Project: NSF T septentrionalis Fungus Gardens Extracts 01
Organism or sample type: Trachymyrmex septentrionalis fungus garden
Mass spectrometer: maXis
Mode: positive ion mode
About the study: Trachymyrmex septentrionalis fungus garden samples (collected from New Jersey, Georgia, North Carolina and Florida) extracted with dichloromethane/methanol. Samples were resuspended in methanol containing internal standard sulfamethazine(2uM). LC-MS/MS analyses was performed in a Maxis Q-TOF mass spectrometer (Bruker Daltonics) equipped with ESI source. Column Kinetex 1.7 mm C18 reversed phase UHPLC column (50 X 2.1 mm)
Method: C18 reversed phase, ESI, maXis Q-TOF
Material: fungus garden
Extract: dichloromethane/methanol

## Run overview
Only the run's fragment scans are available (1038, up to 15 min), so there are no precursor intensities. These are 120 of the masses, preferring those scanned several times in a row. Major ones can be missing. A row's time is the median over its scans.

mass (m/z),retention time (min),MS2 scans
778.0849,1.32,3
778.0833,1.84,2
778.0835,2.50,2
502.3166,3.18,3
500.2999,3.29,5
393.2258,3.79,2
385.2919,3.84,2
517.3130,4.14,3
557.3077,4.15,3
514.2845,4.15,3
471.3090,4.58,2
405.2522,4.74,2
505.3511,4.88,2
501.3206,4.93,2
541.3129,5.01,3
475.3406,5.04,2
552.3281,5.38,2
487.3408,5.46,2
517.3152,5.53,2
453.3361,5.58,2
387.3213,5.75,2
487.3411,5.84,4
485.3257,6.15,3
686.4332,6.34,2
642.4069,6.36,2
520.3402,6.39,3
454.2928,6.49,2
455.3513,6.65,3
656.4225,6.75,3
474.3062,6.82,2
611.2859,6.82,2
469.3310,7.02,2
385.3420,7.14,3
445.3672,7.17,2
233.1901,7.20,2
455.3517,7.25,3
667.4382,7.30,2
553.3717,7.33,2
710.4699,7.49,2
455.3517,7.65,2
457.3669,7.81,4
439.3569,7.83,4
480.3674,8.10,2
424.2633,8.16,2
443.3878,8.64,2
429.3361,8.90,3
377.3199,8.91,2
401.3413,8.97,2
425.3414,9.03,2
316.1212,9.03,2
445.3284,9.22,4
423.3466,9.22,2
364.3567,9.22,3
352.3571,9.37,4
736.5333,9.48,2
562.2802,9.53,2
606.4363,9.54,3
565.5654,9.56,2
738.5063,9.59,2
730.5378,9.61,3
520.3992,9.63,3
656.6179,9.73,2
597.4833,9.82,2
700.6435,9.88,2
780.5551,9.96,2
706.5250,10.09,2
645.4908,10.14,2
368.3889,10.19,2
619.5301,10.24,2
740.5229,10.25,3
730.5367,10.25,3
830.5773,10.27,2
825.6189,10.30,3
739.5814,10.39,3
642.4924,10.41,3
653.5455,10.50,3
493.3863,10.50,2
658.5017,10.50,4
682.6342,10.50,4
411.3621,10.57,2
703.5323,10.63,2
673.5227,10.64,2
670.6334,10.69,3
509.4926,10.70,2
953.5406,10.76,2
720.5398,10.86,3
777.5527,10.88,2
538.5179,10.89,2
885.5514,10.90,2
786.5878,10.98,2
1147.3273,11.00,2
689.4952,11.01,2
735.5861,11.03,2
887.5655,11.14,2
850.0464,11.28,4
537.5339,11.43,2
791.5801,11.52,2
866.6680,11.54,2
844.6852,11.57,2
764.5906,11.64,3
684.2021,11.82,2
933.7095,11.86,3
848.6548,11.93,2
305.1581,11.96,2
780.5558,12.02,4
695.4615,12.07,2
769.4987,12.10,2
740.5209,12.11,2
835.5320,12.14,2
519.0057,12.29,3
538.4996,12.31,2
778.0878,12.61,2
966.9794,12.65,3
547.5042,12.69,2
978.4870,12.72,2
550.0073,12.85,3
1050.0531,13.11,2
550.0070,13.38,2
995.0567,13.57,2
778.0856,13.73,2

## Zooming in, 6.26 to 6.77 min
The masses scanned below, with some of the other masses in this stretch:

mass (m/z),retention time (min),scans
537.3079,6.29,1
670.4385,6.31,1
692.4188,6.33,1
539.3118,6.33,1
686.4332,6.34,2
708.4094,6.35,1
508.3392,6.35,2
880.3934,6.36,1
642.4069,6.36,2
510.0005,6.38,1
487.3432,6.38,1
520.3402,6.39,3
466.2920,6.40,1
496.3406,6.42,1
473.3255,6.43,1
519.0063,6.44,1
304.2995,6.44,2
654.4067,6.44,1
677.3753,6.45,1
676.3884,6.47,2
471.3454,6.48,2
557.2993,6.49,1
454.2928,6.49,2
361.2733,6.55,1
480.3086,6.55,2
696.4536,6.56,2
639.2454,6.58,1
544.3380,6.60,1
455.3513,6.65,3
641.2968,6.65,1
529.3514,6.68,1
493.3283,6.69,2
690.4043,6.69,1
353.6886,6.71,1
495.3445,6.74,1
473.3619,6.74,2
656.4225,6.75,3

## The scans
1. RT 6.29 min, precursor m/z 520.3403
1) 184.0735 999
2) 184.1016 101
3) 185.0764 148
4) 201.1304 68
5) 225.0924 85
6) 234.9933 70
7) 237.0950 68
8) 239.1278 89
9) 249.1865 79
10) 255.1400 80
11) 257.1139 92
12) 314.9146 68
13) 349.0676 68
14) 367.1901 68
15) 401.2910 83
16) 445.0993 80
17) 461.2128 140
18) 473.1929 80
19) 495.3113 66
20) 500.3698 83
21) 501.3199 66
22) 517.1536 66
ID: Ion C26H51NO7P+, likely [M+H]+ of C26H50NO7P; structure open. Likely class: Glycerophospholipids.
Peak formulas, by exact mass: 184.0735 C5H15NO4P+; 239.1278 C13H19O4+; 257.1139 C9H22O6P+

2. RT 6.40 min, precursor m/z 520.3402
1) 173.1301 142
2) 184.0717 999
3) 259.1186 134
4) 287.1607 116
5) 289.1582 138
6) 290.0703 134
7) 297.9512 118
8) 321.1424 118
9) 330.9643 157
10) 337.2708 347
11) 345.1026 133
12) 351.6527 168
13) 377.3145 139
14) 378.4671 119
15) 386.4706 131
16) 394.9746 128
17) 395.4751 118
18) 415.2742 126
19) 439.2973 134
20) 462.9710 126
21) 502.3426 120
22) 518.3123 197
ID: Ion formula probably C26H51NO7P+.

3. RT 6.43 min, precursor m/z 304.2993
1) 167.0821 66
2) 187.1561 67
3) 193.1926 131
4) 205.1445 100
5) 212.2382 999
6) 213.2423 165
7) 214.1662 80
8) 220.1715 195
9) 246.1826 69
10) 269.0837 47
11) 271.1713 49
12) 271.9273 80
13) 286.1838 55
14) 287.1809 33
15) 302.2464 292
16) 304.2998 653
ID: The ion is C21H38N+. This scan alone may not settle the call.

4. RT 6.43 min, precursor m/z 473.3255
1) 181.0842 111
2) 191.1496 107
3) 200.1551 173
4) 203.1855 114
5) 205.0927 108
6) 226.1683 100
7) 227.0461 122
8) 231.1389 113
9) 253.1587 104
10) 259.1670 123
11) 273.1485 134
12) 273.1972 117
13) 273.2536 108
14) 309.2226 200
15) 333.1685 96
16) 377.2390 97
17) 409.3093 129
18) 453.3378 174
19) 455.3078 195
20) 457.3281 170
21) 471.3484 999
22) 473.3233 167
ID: Ion formula probably C29H45O5+. Much of the strong signal is not assigned to this ion.

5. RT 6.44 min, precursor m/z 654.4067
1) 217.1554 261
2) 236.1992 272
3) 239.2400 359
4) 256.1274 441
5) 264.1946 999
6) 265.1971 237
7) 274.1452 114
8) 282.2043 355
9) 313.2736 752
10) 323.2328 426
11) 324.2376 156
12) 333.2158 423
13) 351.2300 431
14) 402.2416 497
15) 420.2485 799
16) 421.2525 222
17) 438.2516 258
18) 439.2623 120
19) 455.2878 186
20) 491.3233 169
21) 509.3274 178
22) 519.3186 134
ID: Ion formula probably C32H56N5O9+. This scan alone may not settle the call.
Candidates for C32H55N5O9 [M+H]+, with the chance of each: 0.24 Stephensiolide E, CCCCCCC=CCCCC(=O)NC1C(=O)NC(CO)C(=O)NC(CO)C(=O)NC(C(C)C)C(=O)NC(C(C)C)C(=O)OC1C; 0.76 none of these
Peak formulas, by exact mass: 217.1554 C10H21N2O3+; 236.1992 C13H24N4+•; 264.1946 C16H26NO2+; 274.1452 C19H18N2+•; 282.2043 C14H26N4O2+•; 313.2736 C19H37O3+; 323.2328 C18H31N2O3+; 402.2416 C24H34O5+•; 420.2485 C22H34N3O5+

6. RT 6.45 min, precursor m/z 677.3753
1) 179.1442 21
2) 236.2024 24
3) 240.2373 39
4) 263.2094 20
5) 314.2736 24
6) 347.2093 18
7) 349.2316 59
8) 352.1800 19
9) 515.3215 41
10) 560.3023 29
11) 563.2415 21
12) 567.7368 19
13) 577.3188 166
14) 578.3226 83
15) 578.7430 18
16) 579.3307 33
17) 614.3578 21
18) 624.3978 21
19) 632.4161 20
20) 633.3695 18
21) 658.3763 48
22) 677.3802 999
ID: Neutral losses: C6H10O5 to 515.3215.

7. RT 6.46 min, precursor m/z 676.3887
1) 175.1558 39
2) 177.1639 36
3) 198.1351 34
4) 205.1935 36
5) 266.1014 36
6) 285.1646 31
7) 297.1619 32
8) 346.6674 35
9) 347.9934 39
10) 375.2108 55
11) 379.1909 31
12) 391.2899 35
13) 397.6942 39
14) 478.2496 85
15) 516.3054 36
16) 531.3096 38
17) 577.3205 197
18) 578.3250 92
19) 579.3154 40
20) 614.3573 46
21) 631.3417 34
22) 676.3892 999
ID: Ion C32H55N5NaO9+, likely [M+Na]+ of C32H55N5O9; structure open. This ion alone may not settle the call.
Peak formulas, by exact mass: 175.1558 C7H19N4O+; 177.1639 C13H21+; 198.1351 C8H16N5O+; 391.2899 C18H39N4O5+; 631.3417 C31H50N3NaO9+•; 676.3892 C32H55N5NaO9+ (precursor)

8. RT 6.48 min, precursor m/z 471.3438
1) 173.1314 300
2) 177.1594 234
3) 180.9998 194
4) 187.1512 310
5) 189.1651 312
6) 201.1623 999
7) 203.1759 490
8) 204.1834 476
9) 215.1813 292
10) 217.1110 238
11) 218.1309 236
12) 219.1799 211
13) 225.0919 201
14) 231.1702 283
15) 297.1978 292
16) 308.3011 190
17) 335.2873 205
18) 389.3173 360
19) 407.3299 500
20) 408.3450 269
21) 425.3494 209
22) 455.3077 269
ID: The ion is C30H47O4+. This scan alone may not settle the call. Much of the strong signal is not assigned to this ion.

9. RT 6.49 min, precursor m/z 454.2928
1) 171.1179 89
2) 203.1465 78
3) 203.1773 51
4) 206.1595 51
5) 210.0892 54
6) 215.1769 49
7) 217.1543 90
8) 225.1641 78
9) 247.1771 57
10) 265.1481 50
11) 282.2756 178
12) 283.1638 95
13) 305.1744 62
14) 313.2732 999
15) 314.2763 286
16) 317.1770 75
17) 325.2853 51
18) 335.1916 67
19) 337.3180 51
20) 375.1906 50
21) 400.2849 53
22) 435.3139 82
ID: LPE 16:0, C21H44NO7P, [M+H]+; lysophosphatidylethanolamine by its class-specific fragments.
Peak formulas, by exact mass: 210.0892 C7H17NO4P+; 225.1641 C17H21+; 313.2732 C19H37O3+

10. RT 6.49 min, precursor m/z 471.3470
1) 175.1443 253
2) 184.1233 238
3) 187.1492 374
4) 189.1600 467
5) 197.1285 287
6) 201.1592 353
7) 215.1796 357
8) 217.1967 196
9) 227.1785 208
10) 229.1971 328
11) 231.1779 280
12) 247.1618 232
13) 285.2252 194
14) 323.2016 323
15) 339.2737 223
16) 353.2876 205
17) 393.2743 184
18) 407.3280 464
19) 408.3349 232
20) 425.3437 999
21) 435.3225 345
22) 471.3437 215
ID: The ion is C30H47O4+. This scan alone may not settle the call. Much of the strong signal is not assigned to this ion.

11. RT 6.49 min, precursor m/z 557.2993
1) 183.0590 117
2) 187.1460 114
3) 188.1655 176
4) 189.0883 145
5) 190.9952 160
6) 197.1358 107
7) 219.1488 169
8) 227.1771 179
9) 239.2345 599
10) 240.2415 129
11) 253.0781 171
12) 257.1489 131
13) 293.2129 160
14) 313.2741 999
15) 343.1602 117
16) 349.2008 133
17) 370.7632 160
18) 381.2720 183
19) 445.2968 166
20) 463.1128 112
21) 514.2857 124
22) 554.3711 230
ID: Ion formula probably C25H49O11S+. This scan alone may not settle the call.

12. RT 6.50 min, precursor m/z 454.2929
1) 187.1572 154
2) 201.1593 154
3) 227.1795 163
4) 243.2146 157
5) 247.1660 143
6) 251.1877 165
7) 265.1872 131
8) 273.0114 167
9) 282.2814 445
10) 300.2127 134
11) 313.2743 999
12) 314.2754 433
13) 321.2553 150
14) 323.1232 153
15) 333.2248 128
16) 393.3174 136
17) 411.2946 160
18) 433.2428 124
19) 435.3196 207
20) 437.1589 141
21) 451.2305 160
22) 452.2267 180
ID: [M+H]+ of LPE 16:0, C21H44NO7P (rule-based lipid annotation). Branching and the place of the chain on the backbone are not determined.
Peak formulas, by exact mass: 227.1795 C17H23+; 313.2743 C19H37O3+; 321.2553 C17H38O3P+

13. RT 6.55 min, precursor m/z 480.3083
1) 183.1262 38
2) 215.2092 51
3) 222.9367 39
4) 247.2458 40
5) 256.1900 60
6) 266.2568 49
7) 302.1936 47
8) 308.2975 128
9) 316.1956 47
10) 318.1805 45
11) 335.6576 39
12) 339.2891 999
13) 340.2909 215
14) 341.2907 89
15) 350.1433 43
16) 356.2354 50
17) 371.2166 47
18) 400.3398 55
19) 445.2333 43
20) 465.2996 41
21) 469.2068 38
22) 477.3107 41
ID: LPE 18:1, C23H46NO7P, [M+H]+; lysophosphatidylethanolamine by its class-specific fragments.
Peak formulas, by exact mass: 256.1900 C14H26NO3+; 339.2891 C21H39O3+; 400.3398 C23H46NO4+

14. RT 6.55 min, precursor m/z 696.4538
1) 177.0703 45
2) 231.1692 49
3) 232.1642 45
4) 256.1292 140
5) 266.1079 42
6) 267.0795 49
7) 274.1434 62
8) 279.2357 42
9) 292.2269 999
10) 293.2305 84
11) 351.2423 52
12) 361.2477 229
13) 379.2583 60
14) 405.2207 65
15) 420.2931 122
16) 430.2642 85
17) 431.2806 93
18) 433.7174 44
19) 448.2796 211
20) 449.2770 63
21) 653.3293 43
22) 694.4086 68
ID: Ion C35H62N5O9+, likely [M+H]+ of C35H61N5O9; structure open. Likely class: Peptidomimetics.
Candidates for C35H61N5O9 [M+H]+, with the chance of each: 0.45 Stephensiolide J, CCCCCCCCC=CCCCC(=O)NC1C(=O)NC(CO)C(=O)NC(CO)C(=O)NC(C(C)C)C(=O)NC(C(C)CC)C(=O)OC1C; 0.55 none of these
Peak formulas, by exact mass: 177.0703 C14H9+; 231.1692 C11H23N2O3+; 256.1292 C11H18N3O4+; 267.0795 C20H11O+; 274.1434 C16H20NO3+; 292.2269 C18H30NO2+; 351.2423 C23H31N2O+; 361.2477 C21H33N2O3+; 379.2583 C21H35N2O4+; 430.2642 C19H36N5O6+; 431.2806 C26H39O5+; 448.2796 C24H38N3O5+

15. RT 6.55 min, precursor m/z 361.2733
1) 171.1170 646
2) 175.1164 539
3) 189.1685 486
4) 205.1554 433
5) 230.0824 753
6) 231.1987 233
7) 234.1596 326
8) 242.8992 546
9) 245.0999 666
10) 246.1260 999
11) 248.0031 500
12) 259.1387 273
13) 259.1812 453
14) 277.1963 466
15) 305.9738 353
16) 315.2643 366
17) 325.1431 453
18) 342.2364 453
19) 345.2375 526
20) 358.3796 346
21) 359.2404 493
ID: The ion is C23H37O3+. Much of the strong signal is not assigned to this ion.

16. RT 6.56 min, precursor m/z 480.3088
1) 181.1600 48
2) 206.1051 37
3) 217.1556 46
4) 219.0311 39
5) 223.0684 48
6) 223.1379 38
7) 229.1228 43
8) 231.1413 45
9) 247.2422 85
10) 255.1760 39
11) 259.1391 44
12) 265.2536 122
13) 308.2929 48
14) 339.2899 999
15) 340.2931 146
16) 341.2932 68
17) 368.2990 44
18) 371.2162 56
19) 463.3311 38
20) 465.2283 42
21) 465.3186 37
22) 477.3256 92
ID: Lipid: LPE 18:1 (C23H46NO7P, [M+H]+).
Peak formulas, by exact mass: 229.1228 C15H17O2+; 247.2422 C18H31+; 265.2536 C18H33O+; 339.2899 C21H39O3+

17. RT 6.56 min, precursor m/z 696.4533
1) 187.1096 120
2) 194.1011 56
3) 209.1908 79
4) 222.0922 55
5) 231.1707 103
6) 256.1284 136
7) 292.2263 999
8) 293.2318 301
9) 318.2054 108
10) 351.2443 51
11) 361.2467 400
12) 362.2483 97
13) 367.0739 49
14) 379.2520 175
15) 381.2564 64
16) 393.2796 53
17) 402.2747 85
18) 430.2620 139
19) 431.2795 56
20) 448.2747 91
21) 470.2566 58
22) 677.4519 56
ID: Ion formula probably C35H62N5O9+.
Candidates for C35H61N5O9 [M+H]+, with the chance of each: 0.38 Stephensiolide J, CCCCCCCCC=CCCCC(=O)NC1C(=O)NC(CO)C(=O)NC(CO)C(=O)NC(C(C)C)C(=O)NC(C(C)CC)C(=O)OC1C; 0.62 none of these
Peak formulas, by exact mass: 187.1096 C11H13N3+•; 209.1908 C14H25O+; 222.0922 C15H12NO+; 231.1707 C11H23N2O3+; 256.1284 C11H18N3O4+; 292.2263 C18H30NO2+; 318.2054 C19H28NO3+; 351.2443 C23H31N2O+; 379.2520 C25H33NO2+•; 381.2564 C29H33+; 402.2747 C23H36N3O3+; 431.2795 C26H39O5+; 448.2747 C19H38N5O7+

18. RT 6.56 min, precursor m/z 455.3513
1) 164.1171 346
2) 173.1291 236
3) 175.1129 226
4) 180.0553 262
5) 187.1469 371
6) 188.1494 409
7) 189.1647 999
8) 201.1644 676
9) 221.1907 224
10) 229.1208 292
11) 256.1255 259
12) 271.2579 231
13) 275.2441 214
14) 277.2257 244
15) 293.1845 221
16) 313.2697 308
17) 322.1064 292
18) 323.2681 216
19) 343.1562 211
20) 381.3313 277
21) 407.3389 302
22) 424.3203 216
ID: The ion is C30H47O3+.

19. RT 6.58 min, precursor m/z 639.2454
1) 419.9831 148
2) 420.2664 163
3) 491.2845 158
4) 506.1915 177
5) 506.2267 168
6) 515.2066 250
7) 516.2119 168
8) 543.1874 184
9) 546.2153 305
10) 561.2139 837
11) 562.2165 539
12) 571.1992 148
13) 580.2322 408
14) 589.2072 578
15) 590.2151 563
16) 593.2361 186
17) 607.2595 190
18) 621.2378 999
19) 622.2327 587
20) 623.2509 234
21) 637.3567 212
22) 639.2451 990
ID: Ion formula probably C35H35N4O8+.

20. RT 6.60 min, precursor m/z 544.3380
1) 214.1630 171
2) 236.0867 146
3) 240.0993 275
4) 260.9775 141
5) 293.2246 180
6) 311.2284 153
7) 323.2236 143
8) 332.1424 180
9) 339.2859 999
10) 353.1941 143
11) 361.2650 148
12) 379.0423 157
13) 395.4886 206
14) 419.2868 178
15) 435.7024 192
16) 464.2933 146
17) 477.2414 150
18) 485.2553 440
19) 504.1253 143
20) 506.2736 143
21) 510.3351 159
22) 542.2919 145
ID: Ion formula probably C26H52NNaO7P+. This scan alone may not settle the call.

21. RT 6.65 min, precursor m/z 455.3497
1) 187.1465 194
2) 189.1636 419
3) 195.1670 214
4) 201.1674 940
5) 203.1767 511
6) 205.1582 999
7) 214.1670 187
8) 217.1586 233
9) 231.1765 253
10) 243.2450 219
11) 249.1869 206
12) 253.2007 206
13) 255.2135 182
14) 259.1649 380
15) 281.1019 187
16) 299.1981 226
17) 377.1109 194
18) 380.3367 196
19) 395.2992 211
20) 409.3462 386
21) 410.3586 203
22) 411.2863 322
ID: The ion is C30H47O3+. This scan alone may not settle the call. Much of the strong signal is not assigned to this ion.

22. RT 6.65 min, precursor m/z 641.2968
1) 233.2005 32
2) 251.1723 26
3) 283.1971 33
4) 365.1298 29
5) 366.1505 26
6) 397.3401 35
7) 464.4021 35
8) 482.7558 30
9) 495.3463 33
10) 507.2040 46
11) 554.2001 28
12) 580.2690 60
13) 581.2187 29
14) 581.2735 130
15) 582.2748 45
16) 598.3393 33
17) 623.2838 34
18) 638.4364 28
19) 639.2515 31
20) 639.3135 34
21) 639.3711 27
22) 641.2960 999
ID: Ion formula probably C36H41N4O7+.
Candidates for C36H40N4O7 [M+H]+, with the chance of each: 0.07 CCC1c2cc3[nH]c4c(c3C)C(=O)C(O)(C(=O)OC)c4c3nc(cc4[nH]c(cc(n2)C1C)c(C(C)=O)c4C)C(C)C3CCC(=O)OC; 0.07 CC(=O)OC(C)C1=C(C)c2cc3[nH]c(cc4[nH]c(cc5nc(cc1n2)C(C)=C5CCC(=O)O)c(CCC(=O)O)c4C)c(C)c3C(C)O; 0.06 CC(=O)OC(C)C1=C(C)c2cc3nc(cc4[nH]c(cc5[nH]c(cc1n2)c(C)c5C(C)O)c(C)c4CCC(=O)O)C(CCC(=O)O)=C3C; 0.03 CC(=O)OC(C)c1c(C)c2cc3nc(cc4nc(cc5[nH]c(cc1[nH]2)c(C)c5C(C)O)C(C)=C4CCC(=O)O)C(CCC(=O)O)=C3C (in silico); 0.77 none of these
Peak formulas, by exact mass: 233.2005 C15H25N2+; 283.1971 C10H27N4O5+; 365.1298 C24H17N2O2+; 581.2735 C34H37N4O5+; 623.2838 C36H39N4O6+; 641.2960 C36H41N4O7+ (precursor)

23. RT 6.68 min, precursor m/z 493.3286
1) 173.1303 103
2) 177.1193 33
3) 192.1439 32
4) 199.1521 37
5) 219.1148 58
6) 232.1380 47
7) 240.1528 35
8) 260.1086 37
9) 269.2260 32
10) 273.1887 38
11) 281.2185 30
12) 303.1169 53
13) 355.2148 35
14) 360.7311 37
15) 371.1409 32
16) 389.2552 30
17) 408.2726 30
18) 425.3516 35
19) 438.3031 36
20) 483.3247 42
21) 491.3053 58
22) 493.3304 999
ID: Ion formula probably C30H46NaO4+.

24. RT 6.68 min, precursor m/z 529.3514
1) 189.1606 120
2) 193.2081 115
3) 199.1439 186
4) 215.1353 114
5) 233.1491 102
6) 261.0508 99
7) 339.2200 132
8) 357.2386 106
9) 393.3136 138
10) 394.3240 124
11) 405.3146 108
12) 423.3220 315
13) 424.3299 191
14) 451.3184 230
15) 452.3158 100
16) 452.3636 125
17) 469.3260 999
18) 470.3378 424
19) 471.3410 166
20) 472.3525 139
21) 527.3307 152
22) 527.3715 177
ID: Ion formula probably C32H49O6+. Much of the strong signal is not assigned to this ion.

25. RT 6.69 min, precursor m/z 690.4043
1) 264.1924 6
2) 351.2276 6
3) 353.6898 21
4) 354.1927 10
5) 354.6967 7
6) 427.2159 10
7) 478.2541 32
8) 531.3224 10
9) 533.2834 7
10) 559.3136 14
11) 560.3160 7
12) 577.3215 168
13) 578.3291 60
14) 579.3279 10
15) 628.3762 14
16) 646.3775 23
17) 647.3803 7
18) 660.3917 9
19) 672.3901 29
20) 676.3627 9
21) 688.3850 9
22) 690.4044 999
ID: Ion C33H57N5NaO9+, likely [M+Na]+ of C33H57N5O9; structure open. Likely class: Peptidomimetics.
Candidates for C33H57N5O9 [M+Na]+, with the chance of each: 0.29 Stephensiolide F, CCCCCCC=CCCCC(=O)NC1C(=O)NC(CO)C(=O)NC(CO)C(=O)NC(C(C)C)C(=O)NC(C(C)CC)C(=O)OC1C; 0.71 none of these
Peak formulas, by exact mass: 427.2159 C17H32N4NaO7+; 660.3917 C32H55N5NaO8+; 690.4044 C33H57N5NaO9+ (precursor)

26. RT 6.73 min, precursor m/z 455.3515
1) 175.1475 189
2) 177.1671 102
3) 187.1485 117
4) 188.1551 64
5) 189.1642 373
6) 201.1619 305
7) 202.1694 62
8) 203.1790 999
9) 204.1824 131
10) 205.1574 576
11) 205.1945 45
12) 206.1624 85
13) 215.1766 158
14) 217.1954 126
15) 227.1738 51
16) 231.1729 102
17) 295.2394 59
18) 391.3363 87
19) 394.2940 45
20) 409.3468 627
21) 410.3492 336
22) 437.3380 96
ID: The ion is C30H47O3+. This scan alone may not settle the call.
Candidates, with the chance of each: 0.08 Hederagenin, CC1(C)CCC2(C(=O)O)CCC3(C)C(=CCC4C5(C)CCC(O)C(C)(CO)C5CCC43C)C2C1 as [M+H-H2O]+; 0.04 oleanonic acid, CC1(C)CCC2(C(=O)O)CCC3(C)C(=CCC4C5(C)CCC(=O)C(C)(C)C5CCC43C)C2C1 as [M+H]+; 0.03 Corosolic acid, CC1CCC2(C(=O)O)CCC3(C)C(=CCC4C5(C)CC(O)C(O)C(C)(C)C5CCC43C)C2C1C as [M+H-H2O]+; 0.85 none of these
Peak formulas, by exact mass: 175.1475 C13H19+; 187.1485 C14H19+; 189.1642 C14H21+; 203.1790 C15H23+; 205.1945 C15H25+; 217.1954 C16H25+; 391.3363 C29H43+; 409.3468 C29H45O+

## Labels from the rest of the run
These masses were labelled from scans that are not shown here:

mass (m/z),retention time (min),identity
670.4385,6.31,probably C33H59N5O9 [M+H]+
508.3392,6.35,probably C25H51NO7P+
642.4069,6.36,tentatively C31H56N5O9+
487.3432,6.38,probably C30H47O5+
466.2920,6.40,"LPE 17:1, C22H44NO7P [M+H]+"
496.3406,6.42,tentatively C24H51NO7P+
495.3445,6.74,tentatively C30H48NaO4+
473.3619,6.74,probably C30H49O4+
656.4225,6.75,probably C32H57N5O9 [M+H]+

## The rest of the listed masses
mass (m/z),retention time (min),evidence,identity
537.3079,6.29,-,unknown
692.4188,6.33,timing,probably [M+Na]+ of the molecule that gives 670.4385 (C33H59N5O9)
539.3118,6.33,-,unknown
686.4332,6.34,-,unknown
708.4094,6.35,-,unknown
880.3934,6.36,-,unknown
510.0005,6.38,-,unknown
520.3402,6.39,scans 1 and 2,probably C26H50NO7P [M+H]+
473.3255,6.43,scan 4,tentatively C29H45O5+ (the spectrum may be mixed)
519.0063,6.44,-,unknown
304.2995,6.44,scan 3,probably C21H38N+
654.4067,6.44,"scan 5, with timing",probably [M+H]+ of the molecule that gives 676.3884 (C32H55N5O9)
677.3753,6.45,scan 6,unknown
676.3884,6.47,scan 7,probably C32H55N5O9 [M+Na]+
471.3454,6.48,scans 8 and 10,probably C30H47O4+ (the spectrum may be mixed)
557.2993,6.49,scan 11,tentatively C25H49O11S+
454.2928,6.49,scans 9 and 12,"LPE 16:0, C21H44NO7P [M+H]+"
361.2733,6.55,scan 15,probably C23H37O3+ (the spectrum may be mixed)
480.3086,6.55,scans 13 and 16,"LPE 18:1, C23H46NO7P [M+H]+"
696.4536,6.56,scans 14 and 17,probably C35H61N5O9 [M+H]+
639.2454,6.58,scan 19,tentatively C35H35N4O8+
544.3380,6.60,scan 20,tentatively C26H52NNaO7P+
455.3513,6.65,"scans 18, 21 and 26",probably C30H47O3+
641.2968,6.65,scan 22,tentatively C36H41N4O7+
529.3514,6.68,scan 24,tentatively C32H49O6+ (the spectrum may be mixed)
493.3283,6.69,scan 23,tentatively C30H46NaO4+
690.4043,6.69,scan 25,probably C33H57N5O9 [M+Na]+
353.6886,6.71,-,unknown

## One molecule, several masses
- At 6.31 min, 2 masses probably come from one molecule, C33H59N5O9: 670.4385 [M+H]+ and 692.4188 [M+Na]+.
- At 6.47 min, 2 masses probably come from one molecule, C32H55N5O9: 676.3884 [M+Na]+ and 654.4067 [M+H]+.